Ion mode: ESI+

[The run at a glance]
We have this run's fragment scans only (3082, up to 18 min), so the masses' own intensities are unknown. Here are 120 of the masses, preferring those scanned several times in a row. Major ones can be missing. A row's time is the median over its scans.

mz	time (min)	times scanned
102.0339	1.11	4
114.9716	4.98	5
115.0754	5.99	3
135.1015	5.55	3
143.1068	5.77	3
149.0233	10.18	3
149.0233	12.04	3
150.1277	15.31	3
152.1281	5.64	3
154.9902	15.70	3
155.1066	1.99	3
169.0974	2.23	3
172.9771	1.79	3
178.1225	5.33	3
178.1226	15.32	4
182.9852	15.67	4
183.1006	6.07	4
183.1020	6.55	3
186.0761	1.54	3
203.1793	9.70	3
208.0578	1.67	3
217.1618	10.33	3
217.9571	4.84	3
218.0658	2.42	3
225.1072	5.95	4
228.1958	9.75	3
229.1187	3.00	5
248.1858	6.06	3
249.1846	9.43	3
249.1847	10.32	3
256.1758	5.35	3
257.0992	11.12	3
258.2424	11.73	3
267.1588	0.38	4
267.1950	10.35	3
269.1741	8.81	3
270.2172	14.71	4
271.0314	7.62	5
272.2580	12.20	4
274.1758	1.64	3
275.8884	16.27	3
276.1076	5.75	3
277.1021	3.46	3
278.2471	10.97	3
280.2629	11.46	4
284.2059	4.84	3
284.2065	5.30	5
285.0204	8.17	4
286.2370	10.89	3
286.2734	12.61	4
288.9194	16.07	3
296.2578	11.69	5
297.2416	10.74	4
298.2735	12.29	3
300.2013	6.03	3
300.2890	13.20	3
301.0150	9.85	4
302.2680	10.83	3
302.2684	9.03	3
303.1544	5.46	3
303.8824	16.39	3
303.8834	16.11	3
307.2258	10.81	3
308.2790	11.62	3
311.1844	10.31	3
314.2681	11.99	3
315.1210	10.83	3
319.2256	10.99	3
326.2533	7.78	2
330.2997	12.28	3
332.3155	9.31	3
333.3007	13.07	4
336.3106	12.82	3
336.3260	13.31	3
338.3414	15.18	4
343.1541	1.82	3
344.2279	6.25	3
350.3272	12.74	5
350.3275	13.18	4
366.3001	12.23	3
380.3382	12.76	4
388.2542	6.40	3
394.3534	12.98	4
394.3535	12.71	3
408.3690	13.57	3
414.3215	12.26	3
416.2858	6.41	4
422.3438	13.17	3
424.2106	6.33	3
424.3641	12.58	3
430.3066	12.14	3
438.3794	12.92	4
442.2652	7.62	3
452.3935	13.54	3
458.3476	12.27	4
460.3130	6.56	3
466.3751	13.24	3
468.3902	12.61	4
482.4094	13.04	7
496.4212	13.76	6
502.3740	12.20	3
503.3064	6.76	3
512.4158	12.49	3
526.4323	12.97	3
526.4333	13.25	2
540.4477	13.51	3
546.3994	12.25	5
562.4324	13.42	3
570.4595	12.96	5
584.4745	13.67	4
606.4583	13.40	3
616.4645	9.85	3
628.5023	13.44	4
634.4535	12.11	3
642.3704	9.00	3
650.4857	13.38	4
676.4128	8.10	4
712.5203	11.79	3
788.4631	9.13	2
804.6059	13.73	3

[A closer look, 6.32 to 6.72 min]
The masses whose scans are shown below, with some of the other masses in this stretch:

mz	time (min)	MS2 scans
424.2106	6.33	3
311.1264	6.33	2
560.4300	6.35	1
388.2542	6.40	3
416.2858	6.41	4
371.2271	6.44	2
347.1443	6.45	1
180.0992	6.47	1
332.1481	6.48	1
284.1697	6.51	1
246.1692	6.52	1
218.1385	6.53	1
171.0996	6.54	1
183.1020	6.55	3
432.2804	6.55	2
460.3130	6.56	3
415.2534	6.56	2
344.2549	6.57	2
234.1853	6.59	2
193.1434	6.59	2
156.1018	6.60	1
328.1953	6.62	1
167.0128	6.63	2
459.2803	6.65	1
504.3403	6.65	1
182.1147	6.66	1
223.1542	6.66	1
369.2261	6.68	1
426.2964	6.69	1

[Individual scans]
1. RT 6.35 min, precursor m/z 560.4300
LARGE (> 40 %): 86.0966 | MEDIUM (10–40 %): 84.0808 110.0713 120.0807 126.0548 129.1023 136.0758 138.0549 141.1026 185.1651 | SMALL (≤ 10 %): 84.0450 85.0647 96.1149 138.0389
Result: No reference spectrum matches. No confident formula. Low-mass fragments fit 141.1026 C7H13N2O+, 120.0807 C8H10N+, 86.0966 C5H12N+, 84.0808 C5H10N+, 84.0450 C4H6NO+. Often a marker: 120.0807 (phenylalanine immonium), 86.0966 (leucine or isoleucine immonium), 84.0808 (lysine or pipecolate immonium); isomers are possible.

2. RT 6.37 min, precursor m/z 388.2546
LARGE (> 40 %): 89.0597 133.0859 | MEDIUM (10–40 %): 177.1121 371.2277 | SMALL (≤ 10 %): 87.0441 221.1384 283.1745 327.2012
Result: Assigned ions: 133.0859 C6H13O3+, 89.0597 C4H9O2+. [M+NH4]+ of C16H34O9: Octaethylene glycol, OCCOCCOCCOCCOCCOCCOCCOCCO. Likely class: Organooxygen compounds.
Chance of each structure for C16H34O9 [M+NH4]+:
- Octaethylene glycol, OCCOCCOCCOCCOCCOCCOCCOCCO, p=91%
- something else, p=9%

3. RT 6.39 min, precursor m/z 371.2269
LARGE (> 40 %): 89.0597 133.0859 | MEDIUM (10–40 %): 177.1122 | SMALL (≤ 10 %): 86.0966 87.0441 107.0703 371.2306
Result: Elutes with scan 2, and together they fit one molecule, C16H34O9, as [M+NH4]+ there and [M+H]+ here. [M+H]+ of C16H34O9: Octaethylene glycol, OCCOCCOCCOCCOCCOCCOCCOCCO.
Chance of each structure for C16H34O9 [M+H]+:
- Octaethylene glycol, OCCOCCOCCOCCOCCOCCOCCOCCO, p=92%
- something else, p=8%

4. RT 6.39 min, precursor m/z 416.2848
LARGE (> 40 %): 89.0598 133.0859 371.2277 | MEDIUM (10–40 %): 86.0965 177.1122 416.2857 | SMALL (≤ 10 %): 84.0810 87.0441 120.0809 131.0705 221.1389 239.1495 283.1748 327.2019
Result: Assigned ions: 371.2277 C16H35O9+, 177.1122 C8H17O4+, 133.0859 C6H13O3+, 89.0598 C4H9O2+. C18H42NO9+; most likely C18H38O9 as [M+NH4]+. No structure assigned. Likely class: Organooxygen compounds.
Chance of each structure for C18H38O9 [M+NH4]+:
- 3,6,9,12,15,18,21,24-octaoxahexacosan-1-ol, CCOCCOCCOCCOCCOCCOCCOCCOCCO, p=41%
- something else, p=59%

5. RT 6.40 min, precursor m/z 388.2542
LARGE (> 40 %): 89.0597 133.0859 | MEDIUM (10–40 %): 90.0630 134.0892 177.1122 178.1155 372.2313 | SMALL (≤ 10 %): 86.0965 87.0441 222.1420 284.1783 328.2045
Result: Fragments: 177.1122 C8H17O4+, 133.0859 C6H13O3+, 89.0597 C4H9O2+. [M+NH4]+ of C16H34O9, probably Octaethylene glycol, OCCOCCOCCOCCOCCOCCOCCOCCO. Likely class: Organooxygen compounds.
Chance of each structure for C16H34O9 [M+NH4]+:
- Octaethylene glycol, OCCOCCOCCOCCOCCOCCOCCOCCO, p=79%
- something else, p=21%

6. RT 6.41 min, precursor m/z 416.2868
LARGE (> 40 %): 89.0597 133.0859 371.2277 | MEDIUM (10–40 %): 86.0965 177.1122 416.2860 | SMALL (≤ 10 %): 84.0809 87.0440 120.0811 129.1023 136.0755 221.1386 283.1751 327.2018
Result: Fragments: 371.2277 C16H35O9+, 327.2018 C14H31O8+, 283.1751 C12H27O7+, 177.1122 C8H17O4+, 133.0859 C6H13O3+, 89.0597 C4H9O2+. Tentative composition C18H42NO9+. Likely class: Organooxygen compounds.

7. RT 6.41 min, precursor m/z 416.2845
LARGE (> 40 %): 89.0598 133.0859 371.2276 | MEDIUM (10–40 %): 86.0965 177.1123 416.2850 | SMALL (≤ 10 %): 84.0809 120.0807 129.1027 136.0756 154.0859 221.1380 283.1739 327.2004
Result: Fragment formulas: 371.2276 C16H35O9+, 327.2004 C14H31O8+, 221.1380 C10H21O5+, 177.1123 C8H17O4+, 133.0859 C6H13O3+, 89.0598 C4H9O2+. Tentative composition C18H42NO9+. Likely class: Organooxygen compounds.

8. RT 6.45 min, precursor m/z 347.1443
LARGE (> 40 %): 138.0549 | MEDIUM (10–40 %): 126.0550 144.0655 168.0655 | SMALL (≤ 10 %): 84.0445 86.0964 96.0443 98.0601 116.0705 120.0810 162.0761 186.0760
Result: Fragment formulas: 168.0655 C8H10NO3+, 138.0549 C7H8NO2+. [M+H-H2O]+ of C14H24N2O9; best candidate, uncertain: (NAM)-A, CC(=O)NC1C(O)OC(CO)C(O)C1OC(C)C(=O)NC(C)C(=O)O. Likely class: Organooxygen compounds.
Chance of each structure for C14H24N2O9 [M+H-H2O]+:
- (NAM)-A, CC(=O)NC1C(O)OC(CO)C(O)C1OC(C)C(=O)NC(C)C(=O)O, p=51%
- something else, p=49%

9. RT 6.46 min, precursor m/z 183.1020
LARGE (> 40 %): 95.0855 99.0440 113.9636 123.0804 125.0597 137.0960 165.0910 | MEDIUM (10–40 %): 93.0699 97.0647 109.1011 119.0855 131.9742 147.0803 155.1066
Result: Assigned ions: 165.0910 C10H13O2+, 125.0597 C7H9O2+. Ion formula C10H15O3+; adduct and structure open.

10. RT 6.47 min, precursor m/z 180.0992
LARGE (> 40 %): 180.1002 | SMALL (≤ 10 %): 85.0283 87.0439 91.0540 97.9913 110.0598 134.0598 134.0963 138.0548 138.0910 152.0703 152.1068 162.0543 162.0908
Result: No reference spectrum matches. No confident formula. Low-mass fragments fit 87.0439 C4H7O2+, 85.0283 C4H5O2+.

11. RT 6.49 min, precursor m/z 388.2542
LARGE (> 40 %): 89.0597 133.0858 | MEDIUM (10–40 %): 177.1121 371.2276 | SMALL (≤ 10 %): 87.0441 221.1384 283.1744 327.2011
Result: Fragment formulas: 133.0858 C6H13O3+, 89.0597 C4H9O2+. [M+NH4]+ of C16H34O9: Octaethylene glycol, OCCOCCOCCOCCOCCOCCOCCOCCO.
Chance of each structure for C16H34O9 [M+NH4]+:
- Octaethylene glycol, OCCOCCOCCOCCOCCOCCOCCOCCO, p=91%
- something else, p=9%

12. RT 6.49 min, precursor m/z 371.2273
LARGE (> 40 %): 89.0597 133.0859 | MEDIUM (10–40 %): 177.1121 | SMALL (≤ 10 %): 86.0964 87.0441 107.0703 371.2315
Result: Appears at about the same time as scan 2, and the two masses fit one molecule, C16H34O9, as [M+NH4]+ there and [M+H]+ here. Fragment formulas: 177.1121 C8H17O4+, 133.0859 C6H13O3+, 89.0597 C4H9O2+. [M+H]+ of C16H34O9: Octaethylene glycol, OCCOCCOCCOCCOCCOCCOCCOCCO. Likely class: Organooxygen compounds.
Chance of each structure for C16H34O9 [M+H]+:
- Octaethylene glycol, OCCOCCOCCOCCOCCOCCOCCOCCO, p=92%
- something else, p=8%

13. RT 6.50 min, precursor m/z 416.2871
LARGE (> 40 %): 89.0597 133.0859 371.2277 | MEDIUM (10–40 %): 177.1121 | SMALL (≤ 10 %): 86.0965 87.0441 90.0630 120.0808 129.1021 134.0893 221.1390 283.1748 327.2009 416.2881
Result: Assigned ions: 371.2277 C16H35O9+, 177.1121 C8H17O4+, 133.0859 C6H13O3+, 89.0597 C4H9O2+. C18H42NO9+; most likely C18H38O9 as [M+NH4]+. No structure assigned. Likely class: Organooxygen compounds.
Chance of each structure for C18H38O9 [M+NH4]+:
- 3,6,9,12,15,18,21,24-octaoxahexacosan-1-ol, CCOCCOCCOCCOCCOCCOCCOCCOCCO, p=41%
- something else, p=59%

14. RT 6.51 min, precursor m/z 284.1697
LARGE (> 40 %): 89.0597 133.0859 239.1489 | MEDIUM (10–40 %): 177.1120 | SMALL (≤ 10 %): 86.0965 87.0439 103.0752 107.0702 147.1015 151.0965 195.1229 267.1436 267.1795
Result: Assigned product ions: 239.1489 C10H23O6+, 133.0859 C6H13O3+, 89.0597 C4H9O2+. C11H26NO7+; most likely C11H22O7 as [M+NH4]+. No structure assigned.
Chance of each structure for C11H22O7 [M+NH4]+:
- O=COCCOCCOCCOCCOCCO (in silico), p=21%
- something else, p=79%

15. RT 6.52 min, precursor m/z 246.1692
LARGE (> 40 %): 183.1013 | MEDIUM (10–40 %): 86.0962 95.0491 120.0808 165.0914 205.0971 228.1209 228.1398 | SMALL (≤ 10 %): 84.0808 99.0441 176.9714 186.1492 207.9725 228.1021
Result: Assigned product ions: 186.1492 C10H20NO2+, 183.1013 C10H15O3+, 165.0914 C10H13O2+, 120.0808 C8H10N+, 95.0491 C6H7O+, 86.0962 C5H12N+. Tentative composition C12H24NO4+.

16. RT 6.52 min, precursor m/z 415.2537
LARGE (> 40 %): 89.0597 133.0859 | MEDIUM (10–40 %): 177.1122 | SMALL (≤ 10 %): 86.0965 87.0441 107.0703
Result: Formula C18H38O10, ion [M+H]+. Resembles Nonaethylene glycol (OCCOCCOCCOCCOCCOCCOCCOCCOCCO) but not peak for peak; possibly an isomer.

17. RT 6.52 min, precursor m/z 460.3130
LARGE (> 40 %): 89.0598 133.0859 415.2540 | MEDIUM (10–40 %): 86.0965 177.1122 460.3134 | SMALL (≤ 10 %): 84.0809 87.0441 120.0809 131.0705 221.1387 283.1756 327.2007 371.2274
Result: Fragments: 415.2540 C18H39O10+, 133.0859 C6H13O3+, 89.0598 C4H9O2+. [M+NH4]+ of C20H42O10; best candidate, uncertain: PEG-10EO, CCOCCOCCOCCOCCOCCOCCOCCOCCOCCO. Likely class: Organooxygen compounds.
Chance of each structure for C20H42O10 [M+NH4]+:
- PEG-10EO, CCOCCOCCOCCOCCOCCOCCOCCOCCOCCO, p=54%
- something else, p=46%

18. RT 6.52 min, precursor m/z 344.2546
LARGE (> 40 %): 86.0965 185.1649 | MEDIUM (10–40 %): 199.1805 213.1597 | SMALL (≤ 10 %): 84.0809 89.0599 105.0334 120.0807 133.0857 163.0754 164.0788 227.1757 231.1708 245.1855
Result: Peaks explained: 185.1649 C10H21N2O+, 86.0965 C5H12N+. Tentatively Val-Leu-Ile, CCC(C)C(NC(=O)C(CC(C)C)NC(=O)C(N)C(C)C)C(=O)O or a related isomer (C17H33N3O4, [M+H]+). Likely class: Polypeptides.

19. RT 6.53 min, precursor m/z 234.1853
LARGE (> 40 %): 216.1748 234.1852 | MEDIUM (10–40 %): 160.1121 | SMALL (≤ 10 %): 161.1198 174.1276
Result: Fragments: 216.1748 C15H22N+, 160.1121 C11H14N+. C15H24NO+; most likely C15H23NO as [M+H]+. No structure assigned.
Chance of each structure for C15H23NO [M+H]+:
- Cananodine, Cc1ccc2c(n1)CC(C(C)(C)O)CCC2C, p=10%
- something else, p=90%

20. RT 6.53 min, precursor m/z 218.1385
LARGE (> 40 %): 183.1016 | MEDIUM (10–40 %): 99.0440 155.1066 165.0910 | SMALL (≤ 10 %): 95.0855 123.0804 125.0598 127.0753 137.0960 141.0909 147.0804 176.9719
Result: Fragment formulas: 183.1016 C10H15O3+, 165.0910 C10H13O2+, 99.0440 C5H7O2+. Ion formula C10H20NO4+; adduct and structure open.

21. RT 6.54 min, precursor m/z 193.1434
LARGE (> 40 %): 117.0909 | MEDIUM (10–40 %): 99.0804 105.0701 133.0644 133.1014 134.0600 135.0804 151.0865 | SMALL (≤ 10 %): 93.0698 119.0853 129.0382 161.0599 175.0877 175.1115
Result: Fragment formulas: 117.0909 C6H13O2+, 105.0701 C8H9+, 99.0804 C6H11O+, 93.0698 C7H9+. C9H21O4+; most likely C9H20O4 as [M+H]+. No structure assigned. Likely class: Organooxygen compounds.

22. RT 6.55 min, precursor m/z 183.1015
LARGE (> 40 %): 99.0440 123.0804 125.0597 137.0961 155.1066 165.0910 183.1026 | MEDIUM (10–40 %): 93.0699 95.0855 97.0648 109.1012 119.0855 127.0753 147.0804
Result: Peaks explained: 165.0910 C10H13O2+, 125.0597 C7H9O2+, 99.0440 C5H7O2+. Ion formula C10H15O3+; adduct and structure open.

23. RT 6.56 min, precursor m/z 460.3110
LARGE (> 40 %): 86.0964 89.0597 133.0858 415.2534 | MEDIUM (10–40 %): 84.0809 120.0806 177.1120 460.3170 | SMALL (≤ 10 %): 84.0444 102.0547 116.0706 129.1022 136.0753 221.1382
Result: Fragment formulas: 133.0858 C6H13O3+, 89.0597 C4H9O2+. Tentative composition C20H46NO10+.

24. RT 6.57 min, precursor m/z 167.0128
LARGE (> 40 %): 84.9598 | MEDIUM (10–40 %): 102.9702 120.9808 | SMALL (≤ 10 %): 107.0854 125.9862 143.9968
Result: Likely inorganic or metal-containing ion.

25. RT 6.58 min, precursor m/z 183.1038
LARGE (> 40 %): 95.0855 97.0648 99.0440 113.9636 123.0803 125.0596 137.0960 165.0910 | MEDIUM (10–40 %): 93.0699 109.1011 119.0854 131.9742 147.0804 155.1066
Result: Peaks explained: 165.0910 C10H13O2+, 125.0596 C7H9O2+, 123.0803 C8H11O+, 99.0440 C5H7O2+. C10H15O3+; most likely C10H14O3 as [M+H]+. No structure assigned.

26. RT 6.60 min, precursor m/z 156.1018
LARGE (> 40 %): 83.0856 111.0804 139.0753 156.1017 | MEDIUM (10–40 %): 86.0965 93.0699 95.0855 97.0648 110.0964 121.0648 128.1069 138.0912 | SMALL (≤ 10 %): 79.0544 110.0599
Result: Ion formula C8H14NO2+; adduct and structure open.

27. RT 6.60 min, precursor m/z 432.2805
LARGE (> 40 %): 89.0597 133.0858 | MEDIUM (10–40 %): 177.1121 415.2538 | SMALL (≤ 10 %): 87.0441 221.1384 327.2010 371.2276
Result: Appears at about the same time as scan 16, and together they fit one molecule, C18H38O10, as [M+H]+ there and [M+NH4]+ here. Fragments: 133.0858 C6H13O3+, 89.0597 C4H9O2+. [M+NH4]+ of C18H38O10, probably Nonaethylene glycol, OCCOCCOCCOCCOCCOCCOCCOCCOCCO.
Chance of each structure for C18H38O10 [M+NH4]+:
- Nonaethylene glycol, OCCOCCOCCOCCOCCOCCOCCOCCOCCO, p=88%
- something else, p=12%

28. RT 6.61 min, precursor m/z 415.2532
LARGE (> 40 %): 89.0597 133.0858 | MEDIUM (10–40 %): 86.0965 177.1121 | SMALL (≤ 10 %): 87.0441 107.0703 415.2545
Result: Elutes with scan 27, and the two masses fit one molecule, C18H38O10, as [M+NH4]+ there and [M+H]+ here. Without that clue: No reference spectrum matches. No confident formula. Low-mass fragments fit 89.0597 C4H9O2+, 87.0441 C4H7O2+, 86.0965 C5H12N+. Often a marker: 89.0597 (polyethylene glycol unit); isomers are possible.

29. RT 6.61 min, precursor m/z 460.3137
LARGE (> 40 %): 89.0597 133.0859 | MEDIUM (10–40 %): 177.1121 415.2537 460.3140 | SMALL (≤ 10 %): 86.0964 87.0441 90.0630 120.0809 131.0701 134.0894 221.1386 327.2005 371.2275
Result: Assigned ions: 133.0859 C6H13O3+, 89.0597 C4H9O2+. [M+NH4]+ of C20H42O10; best candidate, uncertain: PEG-10EO, CCOCCOCCOCCOCCOCCOCCOCCOCCOCCO. Likely class: Organooxygen compounds.
Chance of each structure for C20H42O10 [M+NH4]+:
- PEG-10EO, CCOCCOCCOCCOCCOCCOCCOCCOCCOCCO, p=54%
- something else, p=46%

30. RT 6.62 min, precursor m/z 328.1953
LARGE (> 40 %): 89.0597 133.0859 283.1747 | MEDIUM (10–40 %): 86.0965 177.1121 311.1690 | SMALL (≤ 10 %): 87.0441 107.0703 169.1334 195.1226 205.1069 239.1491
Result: Peaks explained: 133.0859 C6H13O3+, 89.0597 C4H9O2+. [M+NH4]+ of C13H26O8, probably O=COCCOCCOCCOCCOCCOCCO. Likely class: Carboxylic acids and derivatives.
Chance of each structure for C13H26O8 [M+NH4]+:
- O=COCCOCCOCCOCCOCCOCCO, p=73%
- something else, p=27%

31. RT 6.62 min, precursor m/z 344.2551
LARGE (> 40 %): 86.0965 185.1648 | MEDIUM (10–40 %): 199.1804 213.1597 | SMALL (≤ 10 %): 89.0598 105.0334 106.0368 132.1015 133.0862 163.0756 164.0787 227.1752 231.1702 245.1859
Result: Tentatively Val-Leu-Ile, CCC(C)C(NC(=O)C(CC(C)C)NC(=O)C(N)C(C)C)C(=O)O or a related isomer (C17H33N3O4, [M+H]+). Likely class: Polypeptides.

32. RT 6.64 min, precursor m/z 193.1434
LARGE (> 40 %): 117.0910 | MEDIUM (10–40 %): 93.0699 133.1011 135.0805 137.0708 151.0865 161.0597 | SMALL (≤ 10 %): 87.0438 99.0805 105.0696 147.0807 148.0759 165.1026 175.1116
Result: Peaks explained: 117.0910 C6H13O2+, 105.0696 C8H9+, 99.0805 C6H11O+, 93.0699 C7H9+, 87.0438 C4H7O2+. C9H21O4+; most likely C9H20O4 as [M+H]+. No structure assigned.

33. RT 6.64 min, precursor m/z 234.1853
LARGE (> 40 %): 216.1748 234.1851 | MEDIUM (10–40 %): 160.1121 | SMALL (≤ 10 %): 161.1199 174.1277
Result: Fragments: 216.1748 C15H22N+, 160.1121 C11H14N+. C15H24NO+; most likely C15H23NO as [M+H]+. No structure assigned.
Chance of each structure for C15H23NO [M+H]+:
- Cananodine, Cc1ccc2c(n1)CC(C(C)(C)O)CCC2C, p=10%
- something else, p=90%

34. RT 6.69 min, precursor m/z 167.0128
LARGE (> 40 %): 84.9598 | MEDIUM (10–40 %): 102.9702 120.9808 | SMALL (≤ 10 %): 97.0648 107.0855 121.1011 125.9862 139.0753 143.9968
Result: Likely inorganic or metal-containing ion.

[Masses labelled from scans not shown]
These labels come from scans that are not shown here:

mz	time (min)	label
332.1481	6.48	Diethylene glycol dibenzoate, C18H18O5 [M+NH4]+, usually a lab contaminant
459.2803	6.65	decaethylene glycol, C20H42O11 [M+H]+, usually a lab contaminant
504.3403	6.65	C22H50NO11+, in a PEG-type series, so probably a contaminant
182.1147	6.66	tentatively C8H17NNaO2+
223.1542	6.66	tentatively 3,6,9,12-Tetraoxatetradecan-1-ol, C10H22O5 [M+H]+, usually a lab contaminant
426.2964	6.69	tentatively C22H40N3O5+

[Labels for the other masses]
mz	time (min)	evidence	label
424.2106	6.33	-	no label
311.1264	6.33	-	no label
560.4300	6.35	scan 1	no label
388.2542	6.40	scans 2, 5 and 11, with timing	probably [M+NH4]+ of the molecule that gives 371.2271 (Octaethylene glycol), usually a lab contaminant
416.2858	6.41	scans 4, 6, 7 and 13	probably C18H38O9 [M+NH4]+, in a PEG-type series, so probably a contaminant
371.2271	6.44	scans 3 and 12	Octaethylene glycol, C16H34O9 [M+H]+, usually a lab contaminant
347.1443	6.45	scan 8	tentatively (NAM)-A, C14H24N2O9 [M+H-H2O]+
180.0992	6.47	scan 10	no label
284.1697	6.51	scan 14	probably C11H22O7 [M+NH4]+, in a PEG-type series, so probably a contaminant
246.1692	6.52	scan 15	tentatively C12H24NO4+
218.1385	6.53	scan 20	C10H20NO4+
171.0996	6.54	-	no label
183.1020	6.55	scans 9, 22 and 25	probably C10H14O3 [M+H]+
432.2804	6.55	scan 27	likely Nonaethylene glycol, C18H38O10 [M+NH4]+, usually a lab contaminant
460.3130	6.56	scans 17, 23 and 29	tentatively PEG-10EO, C20H42O10 [M+NH4]+, usually a lab contaminant
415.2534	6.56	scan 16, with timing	probably [M+H]+ of the molecule that gives 432.2804 (likely Nonaethylene glycol), usually a lab contaminant
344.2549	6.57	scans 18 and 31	tentatively Val-Leu-Ile or an isomer, C17H33N3O4 [M+H]+
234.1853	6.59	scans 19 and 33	probably C15H23NO [M+H]+
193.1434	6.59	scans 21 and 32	probably C9H20O4 [M+H]+
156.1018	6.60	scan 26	C8H14NO2+
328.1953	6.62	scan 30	likely O=COCCOCCOCCOCCOCCOCCO, C13H26O8 [M+NH4]+, usually a lab contaminant
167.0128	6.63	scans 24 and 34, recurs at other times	probably an inorganic or metal-containing ion (perhaps background, or a peak's tail)
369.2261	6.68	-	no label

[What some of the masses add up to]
- At 6.44 min, 2 masses probably come from one molecule, Octaethylene glycol (C16H34O9), usually a lab contaminant: 371.2271 [M+H]+ and 388.2542 [M+NH4]+.
- At 6.55 min, 2 masses probably come from one molecule, likely Nonaethylene glycol (C18H38O10), usually a lab contaminant: 432.2804 [M+NH4]+ and 415.2534 [M+H]+.